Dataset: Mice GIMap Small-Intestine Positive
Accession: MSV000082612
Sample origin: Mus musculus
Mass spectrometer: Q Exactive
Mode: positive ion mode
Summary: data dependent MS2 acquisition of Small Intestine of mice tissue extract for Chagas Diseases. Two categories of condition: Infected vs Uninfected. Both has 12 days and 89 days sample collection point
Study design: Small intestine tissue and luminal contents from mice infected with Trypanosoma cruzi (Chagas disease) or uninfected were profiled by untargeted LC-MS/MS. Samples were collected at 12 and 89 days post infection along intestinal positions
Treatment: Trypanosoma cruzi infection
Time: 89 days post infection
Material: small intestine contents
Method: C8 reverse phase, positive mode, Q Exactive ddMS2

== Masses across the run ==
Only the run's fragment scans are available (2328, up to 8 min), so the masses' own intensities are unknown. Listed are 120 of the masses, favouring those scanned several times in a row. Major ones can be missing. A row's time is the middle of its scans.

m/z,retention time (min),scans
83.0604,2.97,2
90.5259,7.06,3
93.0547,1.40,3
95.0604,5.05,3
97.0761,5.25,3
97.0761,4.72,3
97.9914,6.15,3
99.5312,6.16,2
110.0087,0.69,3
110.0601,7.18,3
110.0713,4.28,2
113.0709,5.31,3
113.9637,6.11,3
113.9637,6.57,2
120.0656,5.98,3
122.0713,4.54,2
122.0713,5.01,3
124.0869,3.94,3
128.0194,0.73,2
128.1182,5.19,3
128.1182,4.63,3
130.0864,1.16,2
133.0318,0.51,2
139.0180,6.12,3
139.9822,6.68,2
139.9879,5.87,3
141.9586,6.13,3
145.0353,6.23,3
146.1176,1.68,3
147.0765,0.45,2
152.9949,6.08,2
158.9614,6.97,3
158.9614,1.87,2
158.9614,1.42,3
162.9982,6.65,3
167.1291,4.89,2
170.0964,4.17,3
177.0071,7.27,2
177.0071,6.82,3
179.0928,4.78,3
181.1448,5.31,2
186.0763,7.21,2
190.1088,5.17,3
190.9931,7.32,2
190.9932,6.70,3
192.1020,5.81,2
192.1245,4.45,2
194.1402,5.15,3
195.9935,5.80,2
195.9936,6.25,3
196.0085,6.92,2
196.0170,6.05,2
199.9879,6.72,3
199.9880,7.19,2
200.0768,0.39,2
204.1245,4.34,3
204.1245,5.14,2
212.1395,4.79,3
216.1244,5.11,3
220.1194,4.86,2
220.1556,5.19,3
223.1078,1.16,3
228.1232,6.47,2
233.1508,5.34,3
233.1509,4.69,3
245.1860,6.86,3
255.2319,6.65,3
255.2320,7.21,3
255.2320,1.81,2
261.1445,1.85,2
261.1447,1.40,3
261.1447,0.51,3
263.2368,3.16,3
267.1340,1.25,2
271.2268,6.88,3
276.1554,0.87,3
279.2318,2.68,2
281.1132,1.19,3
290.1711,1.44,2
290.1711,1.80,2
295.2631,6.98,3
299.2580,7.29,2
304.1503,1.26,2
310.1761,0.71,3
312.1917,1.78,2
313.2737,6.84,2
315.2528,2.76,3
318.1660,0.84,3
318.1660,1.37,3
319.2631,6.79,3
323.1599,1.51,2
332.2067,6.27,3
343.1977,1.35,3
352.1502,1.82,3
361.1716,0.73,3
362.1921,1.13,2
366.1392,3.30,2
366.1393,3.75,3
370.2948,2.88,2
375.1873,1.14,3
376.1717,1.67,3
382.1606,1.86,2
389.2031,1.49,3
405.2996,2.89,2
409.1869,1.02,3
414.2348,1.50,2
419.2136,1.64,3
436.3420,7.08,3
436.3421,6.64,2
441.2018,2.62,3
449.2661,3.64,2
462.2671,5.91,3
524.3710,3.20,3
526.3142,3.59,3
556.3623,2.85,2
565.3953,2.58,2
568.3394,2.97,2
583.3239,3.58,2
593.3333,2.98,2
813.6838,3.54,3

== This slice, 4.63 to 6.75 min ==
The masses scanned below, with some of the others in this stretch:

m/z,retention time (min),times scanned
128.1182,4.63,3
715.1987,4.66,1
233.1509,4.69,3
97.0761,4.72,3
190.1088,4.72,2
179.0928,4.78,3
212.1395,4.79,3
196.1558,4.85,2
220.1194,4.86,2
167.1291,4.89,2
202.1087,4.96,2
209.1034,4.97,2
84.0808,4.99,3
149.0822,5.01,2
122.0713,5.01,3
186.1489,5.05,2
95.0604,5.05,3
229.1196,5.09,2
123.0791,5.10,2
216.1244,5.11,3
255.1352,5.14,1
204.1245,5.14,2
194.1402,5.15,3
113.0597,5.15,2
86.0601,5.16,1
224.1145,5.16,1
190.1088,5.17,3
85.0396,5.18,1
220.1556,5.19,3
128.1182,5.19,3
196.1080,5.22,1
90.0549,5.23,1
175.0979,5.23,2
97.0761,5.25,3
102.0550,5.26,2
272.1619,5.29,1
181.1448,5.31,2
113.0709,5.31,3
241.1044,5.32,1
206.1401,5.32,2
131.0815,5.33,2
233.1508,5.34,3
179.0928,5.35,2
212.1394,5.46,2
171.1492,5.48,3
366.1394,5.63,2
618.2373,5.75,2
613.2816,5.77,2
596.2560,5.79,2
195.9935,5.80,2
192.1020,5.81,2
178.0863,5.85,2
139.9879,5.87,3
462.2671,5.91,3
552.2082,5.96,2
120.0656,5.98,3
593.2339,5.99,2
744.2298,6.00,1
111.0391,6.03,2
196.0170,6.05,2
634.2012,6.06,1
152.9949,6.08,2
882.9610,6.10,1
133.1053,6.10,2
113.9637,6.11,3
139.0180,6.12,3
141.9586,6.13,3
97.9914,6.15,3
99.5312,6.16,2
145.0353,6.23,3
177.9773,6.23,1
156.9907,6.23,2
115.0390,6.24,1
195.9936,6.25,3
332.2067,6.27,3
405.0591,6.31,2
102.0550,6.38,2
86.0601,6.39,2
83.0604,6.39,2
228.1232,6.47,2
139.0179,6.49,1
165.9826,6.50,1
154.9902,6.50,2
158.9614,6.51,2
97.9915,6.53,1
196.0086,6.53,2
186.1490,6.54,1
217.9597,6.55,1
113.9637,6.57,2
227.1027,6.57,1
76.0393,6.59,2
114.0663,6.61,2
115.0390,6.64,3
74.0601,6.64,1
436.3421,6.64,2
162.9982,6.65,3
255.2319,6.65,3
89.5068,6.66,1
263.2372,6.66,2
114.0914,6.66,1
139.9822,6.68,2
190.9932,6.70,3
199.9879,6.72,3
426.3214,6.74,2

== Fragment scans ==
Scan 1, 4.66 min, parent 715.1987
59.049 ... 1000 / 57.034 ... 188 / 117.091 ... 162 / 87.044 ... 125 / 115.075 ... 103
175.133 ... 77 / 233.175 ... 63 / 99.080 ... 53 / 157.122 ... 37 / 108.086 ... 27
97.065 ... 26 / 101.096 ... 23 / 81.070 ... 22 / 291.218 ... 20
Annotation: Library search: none. Ranked ion formulas (unconfirmed): C33H35N2O16+ 0.43. Fragments with one fitting formula: 117.091 C6H13O2+, 115.075 C6H11O2+, 99.080 C6H11O+, 87.044 C4H7O2+, 59.049 C3H7O+, 57.034 C3H5O+.

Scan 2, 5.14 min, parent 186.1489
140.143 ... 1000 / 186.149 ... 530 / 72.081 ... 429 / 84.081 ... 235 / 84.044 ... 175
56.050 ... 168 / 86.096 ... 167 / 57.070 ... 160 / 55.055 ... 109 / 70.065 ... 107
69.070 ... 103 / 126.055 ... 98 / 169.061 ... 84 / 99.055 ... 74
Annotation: Likely formula C10H19NO2 ([M+H]+, ion C10H20NO2+).
Candidates for C10H19NO2 [M+H]+, with the chance of each:
3-methyl-2-(pent-4-enylamino)butanoic acid, C=CCCCNC(C(=O)O)C(C)C: 0.06
2-(cyclopentylamino)-3-methylbutanoic acid, CC(C)C(NC1CCCC1)C(=O)O: 0.05
3-methyl-2-(3-methylbut-2-enylamino)butanoic acid, CC(C)=CCNC(C(=O)O)C(C)C: 0.04
none of these: 0.85
Peaks:
55.055 = C4H7+
56.050 = C3H6N+
57.070 = C4H9+
69.070 = C5H9+
70.065 = C4H8N+
72.081 = C4H10N+
84.044 = C4H6NO+
84.081 = C5H10N+
86.096 = C5H12N+
140.143 = C9H18N+ (CH2O2 lost)
186.149 = precursor

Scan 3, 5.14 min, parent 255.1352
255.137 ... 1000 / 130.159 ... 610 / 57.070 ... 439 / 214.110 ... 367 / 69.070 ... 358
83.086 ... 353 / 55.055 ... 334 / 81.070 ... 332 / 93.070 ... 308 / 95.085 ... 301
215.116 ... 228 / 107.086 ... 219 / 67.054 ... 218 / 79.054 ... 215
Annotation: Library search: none. No confident formula. Fragments with one fitting formula: 107.086 C8H11+, 95.085 C7H11+, 93.070 C7H9+, 83.086 C6H11+, 81.070 C6H9+, 79.054 C6H7+, 69.070 C5H9+, 67.054 C5H7+, 57.070 C4H9+, 55.055 C4H7+.

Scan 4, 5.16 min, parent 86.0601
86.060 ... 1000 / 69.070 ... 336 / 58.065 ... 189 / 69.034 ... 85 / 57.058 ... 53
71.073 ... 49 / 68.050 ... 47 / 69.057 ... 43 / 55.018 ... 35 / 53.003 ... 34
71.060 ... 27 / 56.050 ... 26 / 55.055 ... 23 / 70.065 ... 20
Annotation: Likely formula C4H7NO ([M+H]+, ion C4H8NO+).
Peaks:
55.018 = C3H3O+ (CH5N lost)
56.050 = C3H6N+ (CH2O lost)
58.065 = C3H8N+ (CO lost)
68.050 = C4H6N+ (H2O lost)
69.034 = C4H5O+ (NH3 lost)
86.060 = precursor

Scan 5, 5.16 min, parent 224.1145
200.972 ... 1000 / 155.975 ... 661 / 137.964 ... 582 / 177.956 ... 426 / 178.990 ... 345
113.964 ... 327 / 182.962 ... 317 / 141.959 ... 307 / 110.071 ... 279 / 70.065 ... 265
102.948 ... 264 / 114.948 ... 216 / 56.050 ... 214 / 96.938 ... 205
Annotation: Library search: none. No confident formula. Fragments with one fitting formula: 110.071 C5H8N3+, 70.065 C4H8N+, 56.050 C3H6N+.

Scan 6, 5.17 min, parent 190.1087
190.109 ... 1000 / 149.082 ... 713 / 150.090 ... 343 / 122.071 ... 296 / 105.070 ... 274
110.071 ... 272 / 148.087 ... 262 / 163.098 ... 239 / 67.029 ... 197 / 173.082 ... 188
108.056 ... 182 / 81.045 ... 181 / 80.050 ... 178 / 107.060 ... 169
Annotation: Tentative composition C9H12N5+. A better scan would help confirm this.
Peaks:
67.029 = C3H3N2+
80.050 = C5H6N+
81.045 = C4H5N2+
107.060 = C6H7N2+ (C3H5N3 lost)
108.056 = C5H6N3+ (C4H6N2 lost)
110.071 = C5H8N3+ (C4H4N2 lost)
122.071 = C6H8N3+ (C3H4N2 lost)
148.087 = C8H10N3+ (CH2N2 lost)
149.082 = C7H9N4+ (C2H3N lost)
150.090 = C7H10N4+•
163.098 = C8H11N4+ (HCN lost)
173.082 = C9H9N4+ (NH3 lost)
190.109 = precursor

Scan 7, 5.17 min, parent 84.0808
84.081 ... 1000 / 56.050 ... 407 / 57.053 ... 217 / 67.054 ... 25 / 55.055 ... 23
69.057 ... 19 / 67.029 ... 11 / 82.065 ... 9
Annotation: Likely formula C5H9N ([M+H]+, ion C5H10N+).
Peaks:
55.055 = C4H7+ (CH3N lost)
56.050 = C3H6N+ (C2H4 lost)
67.054 = C5H7+ (NH3 lost)
84.081 = precursor

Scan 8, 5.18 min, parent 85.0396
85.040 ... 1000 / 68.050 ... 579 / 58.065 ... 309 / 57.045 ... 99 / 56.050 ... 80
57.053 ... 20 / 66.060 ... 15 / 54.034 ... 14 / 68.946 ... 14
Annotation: Likely formula C3H4N2O ([M+H]+, ion C3H5N2O+).

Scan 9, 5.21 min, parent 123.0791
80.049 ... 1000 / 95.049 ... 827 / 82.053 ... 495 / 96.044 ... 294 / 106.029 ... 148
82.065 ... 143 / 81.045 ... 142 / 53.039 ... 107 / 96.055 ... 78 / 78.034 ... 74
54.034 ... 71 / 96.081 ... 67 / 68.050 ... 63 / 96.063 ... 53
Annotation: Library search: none. No confident formula. Fragments with one fitting formula: 95.049 C6H7O+, 82.065 C5H8N+, 81.045 C4H5N2+, 80.049 C5H6N+, 78.034 C5H4N+, 68.050 C4H6N+, 54.034 C3H4N+, 53.039 C4H5+.

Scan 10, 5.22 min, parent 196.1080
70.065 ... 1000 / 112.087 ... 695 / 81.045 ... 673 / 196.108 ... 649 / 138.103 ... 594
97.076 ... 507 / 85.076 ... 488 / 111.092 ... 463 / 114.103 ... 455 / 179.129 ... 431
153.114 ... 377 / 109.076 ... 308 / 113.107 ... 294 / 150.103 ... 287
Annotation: [M+H]+ of C9H13N3O2; best candidate, uncertain: 1-(1H-imidazol-5-ylmethyl)pyrrolidine-2-carboxylic acid, O=C(O)C1CCCN1Cc1cnc[nH]1.
Candidates for C9H13N3O2 [M+H]+, with the chance of each:
1-(1H-imidazol-5-ylmethyl)pyrrolidine-2-carboxylic acid, O=C(O)C1CCCN1Cc1cnc[nH]1: 0.58
3-(1H-imidazol-5-yl)-2-(prop-2-enylamino)propanoic acid, C=CCNC(Cc1cnc[nH]1)C(=O)O: 0.05
none of these: 0.37
Peaks:
70.065 = C4H8N+
81.045 = C4H5N2+
85.076 = C4H9N2+
97.076 = C5H9N2+ (C4H5NO2 lost)
109.076 = C6H9N2+ (C3H5NO2 lost)
111.092 = C6H11N2+ (C3H3NO2 lost)
112.087 = C5H10N3+ (C4H4O2 lost)
113.107 = C6H13N2+ (C3HNO2 lost)
114.103 = C5H12N3+ (C4H2O2 lost)
138.103 = C7H12N3+ (C2H2O2 lost)
150.103 = C8H12N3+ (CH2O2 lost)
196.108 = precursor

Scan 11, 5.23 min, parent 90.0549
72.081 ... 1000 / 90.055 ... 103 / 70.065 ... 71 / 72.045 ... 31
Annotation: Ion formula C3H8NO2+; adduct and structure open. Some main peaks are unassigned, so the spectrum may be mixed.

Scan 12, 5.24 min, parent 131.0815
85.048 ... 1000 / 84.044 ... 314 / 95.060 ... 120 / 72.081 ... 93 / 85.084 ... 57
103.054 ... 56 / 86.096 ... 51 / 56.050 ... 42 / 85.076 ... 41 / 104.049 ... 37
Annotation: Likely formula C5H10N2O2 ([M+H]+, ion C5H11N2O2+). Some main peaks are unassigned, so the spectrum may be mixed.

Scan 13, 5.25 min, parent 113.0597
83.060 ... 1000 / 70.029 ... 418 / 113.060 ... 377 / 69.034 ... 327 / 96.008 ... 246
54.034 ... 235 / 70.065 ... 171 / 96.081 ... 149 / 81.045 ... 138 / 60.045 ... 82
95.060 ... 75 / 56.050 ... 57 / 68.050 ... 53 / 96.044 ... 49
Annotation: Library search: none. No confident formula. Fragments with one fitting formula: 83.060 C4H7N2+, 81.045 C4H5N2+, 70.029 C3H4NO+, 69.034 C4H5O+, 68.050 C4H6N+, 56.050 C3H6N+, 54.034 C3H4N+.

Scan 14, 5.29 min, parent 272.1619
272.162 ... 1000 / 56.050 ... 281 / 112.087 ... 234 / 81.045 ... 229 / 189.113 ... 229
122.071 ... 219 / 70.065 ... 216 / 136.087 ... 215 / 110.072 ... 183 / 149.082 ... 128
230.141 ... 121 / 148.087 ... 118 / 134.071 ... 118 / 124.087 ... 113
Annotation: Tentative composition C13H18N7+. Another ion of the same compound would help confirm this.
Peaks:
56.050 = C3H6N+
70.065 = C4H8N+
81.045 = C4H5N2+
110.072 = C5H8N3+
112.087 = C5H10N3+
122.071 = C6H8N3+
124.087 = C6H10N3+
134.071 = C7H8N3+
136.087 = C7H10N3+
148.087 = C8H10N3+
149.082 = C7H9N4+
189.113 = C10H13N4+ (C3H5N3 lost)
230.141 = C12H16N5+ (CH2N2 lost)
272.162 = precursor

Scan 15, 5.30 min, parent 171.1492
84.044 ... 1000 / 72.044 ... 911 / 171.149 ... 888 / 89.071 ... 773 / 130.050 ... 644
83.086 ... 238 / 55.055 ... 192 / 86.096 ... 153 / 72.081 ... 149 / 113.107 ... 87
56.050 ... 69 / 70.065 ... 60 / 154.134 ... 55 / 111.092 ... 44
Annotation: Tentative composition C9H19N2O+.
Peaks:
55.055 = C4H7+
56.050 = C3H6N+
70.065 = C4H8N+
72.044 = C3H6NO+ (C6H13N lost)
72.081 = C4H10N+ (C5H9NO lost)
83.086 = C6H11+ (C3H8N2O lost)
84.044 = C4H6NO+ (C5H13N lost)
86.096 = C5H12N+ (C4H7NO lost)
89.071 = C3H9N2O+ (C6H10 lost)
111.092 = C6H11N2+ (C3H8O lost)
113.107 = C6H13N2+ (C3H6O lost)
171.149 = precursor

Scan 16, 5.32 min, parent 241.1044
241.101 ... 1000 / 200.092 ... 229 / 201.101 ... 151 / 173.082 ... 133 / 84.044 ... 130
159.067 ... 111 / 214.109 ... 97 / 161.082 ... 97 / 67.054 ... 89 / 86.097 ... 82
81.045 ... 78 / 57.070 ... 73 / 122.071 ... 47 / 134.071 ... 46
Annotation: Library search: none. No confident formula. Fragments with one fitting formula: 173.082 C9H9N4+, 161.082 C8H9N4+, 159.067 C8H7N4+, 134.071 C7H8N3+, 122.071 C6H8N3+, 86.097 C5H12N+, 84.044 C4H6NO+, 81.045 C4H5N2+, 67.054 C5H7+, 57.070 C4H9+.

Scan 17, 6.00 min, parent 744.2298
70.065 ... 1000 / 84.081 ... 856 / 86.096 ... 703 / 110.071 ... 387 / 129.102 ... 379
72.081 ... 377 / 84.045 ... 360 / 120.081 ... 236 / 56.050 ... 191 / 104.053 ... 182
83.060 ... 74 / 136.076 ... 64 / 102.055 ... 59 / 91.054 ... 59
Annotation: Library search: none. Ranked ion formulas (unconfirmed): C27H42N3O21+ 0.18. Fragments with one fitting formula: 136.076 C8H10NO+, 129.102 C6H13N2O+, 120.081 C8H10N+, 110.071 C5H8N3+, 102.055 C4H8NO2+, 91.054 C7H7+, 86.096 C5H12N+, 84.081 C5H10N+, 84.045 C4H6NO+, 83.060 C4H7N2+, 72.081 C4H10N+, 70.065 C4H8N+, 56.050 C3H6N+.

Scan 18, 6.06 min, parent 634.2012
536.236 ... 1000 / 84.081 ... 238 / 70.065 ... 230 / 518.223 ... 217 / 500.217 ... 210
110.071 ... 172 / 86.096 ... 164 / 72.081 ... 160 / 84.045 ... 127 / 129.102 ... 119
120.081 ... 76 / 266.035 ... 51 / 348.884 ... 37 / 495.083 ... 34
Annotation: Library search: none. No confident formula. Fragments with one fitting formula: 129.102 C6H13N2O+, 120.081 C8H10N+, 110.071 C5H8N3+, 86.096 C5H12N+, 84.081 C5H10N+, 84.045 C4H6NO+, 72.081 C4H10N+, 70.065 C4H8N+.

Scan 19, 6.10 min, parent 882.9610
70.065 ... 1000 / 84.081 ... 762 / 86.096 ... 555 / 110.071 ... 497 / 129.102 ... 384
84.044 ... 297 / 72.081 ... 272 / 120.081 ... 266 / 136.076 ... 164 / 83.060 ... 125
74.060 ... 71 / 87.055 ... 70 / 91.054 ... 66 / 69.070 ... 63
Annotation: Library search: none. No confident formula. Fragments with one fitting formula: 136.076 C8H10NO+, 129.102 C6H13N2O+, 120.081 C8H10N+, 110.071 C5H8N3+, 91.054 C7H7+, 87.055 C3H7N2O+, 86.096 C5H12N+, 84.081 C5H10N+, 84.044 C4H6NO+, 83.060 C4H7N2+, 74.060 C3H8NO+, 72.081 C4H10N+, 70.065 C4H8N+, 69.070 C5H9+.

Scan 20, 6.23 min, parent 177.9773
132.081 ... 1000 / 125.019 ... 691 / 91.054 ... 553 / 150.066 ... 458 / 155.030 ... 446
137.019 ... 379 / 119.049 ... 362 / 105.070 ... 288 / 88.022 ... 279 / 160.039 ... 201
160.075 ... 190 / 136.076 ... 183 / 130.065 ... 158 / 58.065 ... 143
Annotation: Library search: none. No confident formula.

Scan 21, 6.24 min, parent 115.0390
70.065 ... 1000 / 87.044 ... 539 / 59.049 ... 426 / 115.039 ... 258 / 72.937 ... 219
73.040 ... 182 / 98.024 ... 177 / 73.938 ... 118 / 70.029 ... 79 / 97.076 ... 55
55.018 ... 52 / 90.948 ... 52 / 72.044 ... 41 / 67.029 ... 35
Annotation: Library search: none. No confident formula. Precursor loses CO to 87.044. Fragments with one fitting formula: 87.044 C4H7O2+, 73.040 C2H5N2O+, 70.029 C3H4NO+, 59.049 C3H7O+, 55.018 C3H3O+.

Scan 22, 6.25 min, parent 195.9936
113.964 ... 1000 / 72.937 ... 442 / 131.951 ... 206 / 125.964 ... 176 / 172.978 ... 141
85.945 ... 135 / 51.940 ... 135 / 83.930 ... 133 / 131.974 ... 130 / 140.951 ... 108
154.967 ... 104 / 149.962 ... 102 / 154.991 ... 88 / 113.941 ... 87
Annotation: Reads as inorganic or metal-containing ion.

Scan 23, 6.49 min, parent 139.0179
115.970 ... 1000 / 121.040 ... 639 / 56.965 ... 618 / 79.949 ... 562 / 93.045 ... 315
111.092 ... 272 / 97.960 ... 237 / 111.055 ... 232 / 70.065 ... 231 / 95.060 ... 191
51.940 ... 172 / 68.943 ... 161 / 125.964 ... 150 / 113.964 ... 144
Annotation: Reads as inorganic or metal-containing ion. A better scan would help confirm this.

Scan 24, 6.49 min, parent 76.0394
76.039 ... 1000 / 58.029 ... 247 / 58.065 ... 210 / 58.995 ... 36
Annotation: Likely formula C2H5NO2 ([M+H]+, ion C2H6NO2+). Class: Carboxylic acids and derivatives.
Candidates for C2H5NO2 [M+H]+, with the chance of each:
Glycine, NCC(=O)O: 0.39
2-hydroxyacetamide, NC(=O)CO: 0.03
none of these: 0.58
Peaks:
58.029 = C2H4NO+ (H2O lost)
76.039 = precursor

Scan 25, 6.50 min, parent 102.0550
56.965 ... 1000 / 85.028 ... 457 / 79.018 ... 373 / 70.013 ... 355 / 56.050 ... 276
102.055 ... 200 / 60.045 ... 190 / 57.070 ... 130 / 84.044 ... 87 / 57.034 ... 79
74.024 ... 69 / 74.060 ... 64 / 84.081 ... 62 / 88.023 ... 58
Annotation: Tentative composition C4H8NO2+. Some main peaks are unassigned, so the spectrum may be mixed.

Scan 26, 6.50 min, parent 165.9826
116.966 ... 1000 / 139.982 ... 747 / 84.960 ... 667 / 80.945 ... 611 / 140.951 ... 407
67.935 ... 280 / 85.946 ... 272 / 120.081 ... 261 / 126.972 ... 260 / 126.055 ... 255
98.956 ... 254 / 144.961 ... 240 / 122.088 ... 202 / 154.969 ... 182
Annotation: Reads as inorganic or metal-containing ion. A better scan would help confirm this.

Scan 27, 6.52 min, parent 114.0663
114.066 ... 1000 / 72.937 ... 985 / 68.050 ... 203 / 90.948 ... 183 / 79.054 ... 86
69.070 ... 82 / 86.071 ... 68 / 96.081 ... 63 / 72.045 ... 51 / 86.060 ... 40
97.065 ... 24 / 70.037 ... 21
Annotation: Tentative composition C4H8N3O+.

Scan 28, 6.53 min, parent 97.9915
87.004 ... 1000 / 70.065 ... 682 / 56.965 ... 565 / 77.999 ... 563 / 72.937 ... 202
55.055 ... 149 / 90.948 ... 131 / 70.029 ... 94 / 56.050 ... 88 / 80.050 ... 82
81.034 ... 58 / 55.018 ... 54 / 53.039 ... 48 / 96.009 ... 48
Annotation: Likely magnesium adduct ion: MgC2H4NS+.

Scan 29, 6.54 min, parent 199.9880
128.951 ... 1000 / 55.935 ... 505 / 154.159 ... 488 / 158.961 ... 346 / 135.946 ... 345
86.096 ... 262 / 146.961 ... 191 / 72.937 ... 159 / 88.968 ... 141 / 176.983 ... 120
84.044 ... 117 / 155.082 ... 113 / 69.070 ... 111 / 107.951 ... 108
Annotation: Reads as inorganic or metal-containing ion.

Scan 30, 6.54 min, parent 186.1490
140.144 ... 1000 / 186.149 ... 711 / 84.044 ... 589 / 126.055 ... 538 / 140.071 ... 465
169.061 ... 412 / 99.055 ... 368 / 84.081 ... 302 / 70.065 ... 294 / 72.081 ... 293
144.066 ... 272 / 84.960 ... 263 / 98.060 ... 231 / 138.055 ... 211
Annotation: Likely formula C10H19NO2 ([M+H]+, ion C10H20NO2+).
Candidates for C10H19NO2 [M+H]+, with the chance of each:
3-methyl-2-(pent-4-enylamino)butanoic acid, C=CCCCNC(C(=O)O)C(C)C: 0.06
2-(cyclopentylamino)-3-methylbutanoic acid, CC(C)C(NC1CCCC1)C(=O)O: 0.05
3-methyl-2-(3-methylbut-2-enylamino)butanoic acid, CC(C)=CCNC(C(=O)O)C(C)C: 0.04
none of these: 0.85
Peaks:
70.065 = C4H8N+
72.081 = C4H10N+
84.044 = C4H6NO+
84.081 = C5H10N+
98.060 = C5H8NO+ (C5H12O lost)
140.144 = C9H18N+ (CH2O2 lost)
186.149 = precursor

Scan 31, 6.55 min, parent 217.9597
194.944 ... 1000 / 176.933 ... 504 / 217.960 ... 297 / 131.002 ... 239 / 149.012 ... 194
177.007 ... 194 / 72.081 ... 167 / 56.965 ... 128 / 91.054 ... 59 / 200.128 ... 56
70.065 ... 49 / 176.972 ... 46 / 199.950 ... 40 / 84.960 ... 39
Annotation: Likely salt cluster ion: C4H7NO3NaK2+.

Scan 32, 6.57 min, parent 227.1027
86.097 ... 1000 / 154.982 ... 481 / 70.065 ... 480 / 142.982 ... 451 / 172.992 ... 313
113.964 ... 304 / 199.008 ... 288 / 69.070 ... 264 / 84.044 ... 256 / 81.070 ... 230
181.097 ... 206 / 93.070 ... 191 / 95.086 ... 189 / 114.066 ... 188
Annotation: Tentative composition C10H15N2O4+.
Peaks:
69.070 = C5H9+
70.065 = C4H8N+
81.070 = C6H9+
84.044 = C4H6NO+
86.097 = C5H12N+
93.070 = C7H9+
95.086 = C7H11+
181.097 = C9H13N2O2+ (CH2O2 lost)

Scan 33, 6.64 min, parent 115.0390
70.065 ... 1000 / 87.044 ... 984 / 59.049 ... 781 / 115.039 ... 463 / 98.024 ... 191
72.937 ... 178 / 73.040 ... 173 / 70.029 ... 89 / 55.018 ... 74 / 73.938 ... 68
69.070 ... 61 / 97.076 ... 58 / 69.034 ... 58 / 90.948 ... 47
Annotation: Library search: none. No confident formula. Precursor loses CO to 87.044. Fragments with one fitting formula: 87.044 C4H7O2+, 73.040 C2H5N2O+, 70.029 C3H4NO+, 69.034 C4H5O+, 59.049 C3H7O+, 55.018 C3H3O+.

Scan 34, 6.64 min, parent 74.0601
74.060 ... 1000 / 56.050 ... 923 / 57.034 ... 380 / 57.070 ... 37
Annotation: [M+H]+ of C3H7NO; best candidate, uncertain: Aminoacetone, CC(=O)CN.
Candidates for C3H7NO [M+H]+, with the chance of each:
Aminoacetone, CC(=O)CN: 0.52
none of these: 0.48
Peaks:
56.050 = C3H6N+ (H2O lost)
57.034 = C3H5O+ (NH3 lost)
74.060 = precursor

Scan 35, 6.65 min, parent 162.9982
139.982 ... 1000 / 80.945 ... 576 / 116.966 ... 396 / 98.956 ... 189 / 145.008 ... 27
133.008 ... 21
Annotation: Reads as inorganic or metal-containing ion.

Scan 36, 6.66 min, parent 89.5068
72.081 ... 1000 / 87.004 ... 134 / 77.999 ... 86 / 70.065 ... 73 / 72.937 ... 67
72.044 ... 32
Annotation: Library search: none. No confident formula.

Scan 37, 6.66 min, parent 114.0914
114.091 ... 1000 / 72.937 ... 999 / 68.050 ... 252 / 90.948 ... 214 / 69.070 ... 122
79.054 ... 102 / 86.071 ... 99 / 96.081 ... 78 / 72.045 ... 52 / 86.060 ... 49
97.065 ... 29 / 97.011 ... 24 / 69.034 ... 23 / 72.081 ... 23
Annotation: Likely formula C6H11NO ([M+H]+, ion C6H12NO+).

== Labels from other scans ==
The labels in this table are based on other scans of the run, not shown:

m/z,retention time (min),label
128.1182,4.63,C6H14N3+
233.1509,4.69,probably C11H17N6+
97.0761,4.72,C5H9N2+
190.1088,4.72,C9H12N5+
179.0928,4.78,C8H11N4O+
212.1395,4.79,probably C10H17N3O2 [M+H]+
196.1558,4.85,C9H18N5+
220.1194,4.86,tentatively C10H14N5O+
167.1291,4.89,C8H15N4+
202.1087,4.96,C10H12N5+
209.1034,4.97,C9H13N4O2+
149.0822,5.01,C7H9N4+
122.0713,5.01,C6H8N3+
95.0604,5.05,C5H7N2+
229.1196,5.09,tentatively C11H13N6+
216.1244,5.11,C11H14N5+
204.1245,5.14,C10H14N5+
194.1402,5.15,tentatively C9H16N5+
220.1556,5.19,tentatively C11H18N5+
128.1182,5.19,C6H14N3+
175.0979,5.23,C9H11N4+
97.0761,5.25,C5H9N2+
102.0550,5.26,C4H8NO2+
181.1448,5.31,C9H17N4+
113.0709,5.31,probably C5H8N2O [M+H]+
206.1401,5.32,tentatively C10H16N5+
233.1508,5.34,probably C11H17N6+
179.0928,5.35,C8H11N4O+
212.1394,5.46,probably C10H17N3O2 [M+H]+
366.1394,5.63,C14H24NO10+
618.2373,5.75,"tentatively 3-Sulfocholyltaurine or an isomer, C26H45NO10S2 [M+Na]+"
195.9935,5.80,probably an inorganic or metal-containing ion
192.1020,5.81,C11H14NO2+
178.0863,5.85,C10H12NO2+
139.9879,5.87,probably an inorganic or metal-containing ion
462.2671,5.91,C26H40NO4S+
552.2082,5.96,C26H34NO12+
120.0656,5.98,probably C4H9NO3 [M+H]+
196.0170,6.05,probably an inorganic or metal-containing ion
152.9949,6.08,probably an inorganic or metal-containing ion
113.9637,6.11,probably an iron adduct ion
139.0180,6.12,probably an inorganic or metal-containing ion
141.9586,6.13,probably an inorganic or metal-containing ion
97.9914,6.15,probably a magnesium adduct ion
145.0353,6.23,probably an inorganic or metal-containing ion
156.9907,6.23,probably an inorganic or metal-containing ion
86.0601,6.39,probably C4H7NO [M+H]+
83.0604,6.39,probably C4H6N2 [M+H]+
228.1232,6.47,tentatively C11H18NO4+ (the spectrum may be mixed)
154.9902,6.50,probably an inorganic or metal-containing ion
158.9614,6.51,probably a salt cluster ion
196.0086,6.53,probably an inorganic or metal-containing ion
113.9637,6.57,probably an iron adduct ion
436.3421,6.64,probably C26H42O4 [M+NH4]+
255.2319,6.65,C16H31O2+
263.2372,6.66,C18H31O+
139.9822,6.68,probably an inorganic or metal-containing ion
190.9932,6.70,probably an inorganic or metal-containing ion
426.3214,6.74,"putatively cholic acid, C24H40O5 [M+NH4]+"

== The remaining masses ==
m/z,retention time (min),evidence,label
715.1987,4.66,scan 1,unknown
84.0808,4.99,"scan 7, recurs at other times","probably C5H9N [M+H]+ (perhaps background, or a peak's tail)"
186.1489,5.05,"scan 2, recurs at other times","probably C10H19NO2 [M+H]+ (perhaps background, or a peak's tail)"
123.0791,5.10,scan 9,unknown
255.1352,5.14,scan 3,unknown
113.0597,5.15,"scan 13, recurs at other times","unknown (perhaps background, or a peak's tail)"
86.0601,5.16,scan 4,probably C4H7NO [M+H]+
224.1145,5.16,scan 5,unknown
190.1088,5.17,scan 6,tentatively C9H12N5+
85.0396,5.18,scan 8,probably C3H4N2O [M+H]+
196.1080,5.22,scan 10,"tentatively 1-(1H-imidazol-5-ylmethyl)pyrrolidine-2-carboxylic acid, C9H13N3O2 [M+H]+"
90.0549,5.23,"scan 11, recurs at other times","probably C3H8NO2+ (the spectrum may be mixed) (perhaps background, or a peak's tail)"
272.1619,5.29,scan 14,tentatively C13H18N7+
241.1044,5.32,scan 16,unknown
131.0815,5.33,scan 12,probably C5H10N2O2 [M+H]+ (the spectrum may be mixed)
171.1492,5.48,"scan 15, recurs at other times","tentatively C9H19N2O+ (perhaps background, or a peak's tail)"
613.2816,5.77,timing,probably [M+NH4]+ of the molecule that gives 618.2373 (tentatively 3-Sulfocholyltaurine or an isomer)
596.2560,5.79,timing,probably [M+H]+ of the molecule that gives 618.2373 (tentatively 3-Sulfocholyltaurine or an isomer)
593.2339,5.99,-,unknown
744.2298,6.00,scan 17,unknown
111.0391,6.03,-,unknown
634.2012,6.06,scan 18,unknown
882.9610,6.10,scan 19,unknown
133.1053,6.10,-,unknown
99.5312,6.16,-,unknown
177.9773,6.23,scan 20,unknown
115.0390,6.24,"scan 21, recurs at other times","unknown (perhaps background, or a peak's tail)"
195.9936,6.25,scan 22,probably an inorganic or metal-containing ion
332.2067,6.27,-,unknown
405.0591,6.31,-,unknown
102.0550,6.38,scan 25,tentatively C4H8NO2+ (the spectrum may be mixed)
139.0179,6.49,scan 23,probably an inorganic or metal-containing ion
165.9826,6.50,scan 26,probably an inorganic or metal-containing ion
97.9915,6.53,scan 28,probably a magnesium adduct ion
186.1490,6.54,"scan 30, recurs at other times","probably C10H19NO2 [M+H]+ (perhaps background, or a peak's tail)"
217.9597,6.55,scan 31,probably a salt cluster ion
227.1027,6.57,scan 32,tentatively C10H15N2O4+
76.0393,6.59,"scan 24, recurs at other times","probably C2H5NO2 [M+H]+ (perhaps background, or a peak's tail)"
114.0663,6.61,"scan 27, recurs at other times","tentatively C4H8N3O+ (perhaps background, or a peak's tail)"
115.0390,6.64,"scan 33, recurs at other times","unknown (perhaps background, or a peak's tail)"
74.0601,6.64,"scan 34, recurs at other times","tentatively Aminoacetone, C3H7NO [M+H]+ (perhaps background, or a peak's tail)"
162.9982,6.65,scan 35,probably an inorganic or metal-containing ion
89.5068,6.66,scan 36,unknown
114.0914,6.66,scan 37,probably C6H11NO [M+H]+
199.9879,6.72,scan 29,probably an inorganic or metal-containing ion

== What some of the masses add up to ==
- At 5.75 min, 3 masses probably come from one molecule, tentatively 3-Sulfocholyltaurine or an isomer (C26H45NO10S2): 618.2373 [M+Na]+, 596.2560 [M+H]+ and 613.2816 [M+NH4]+.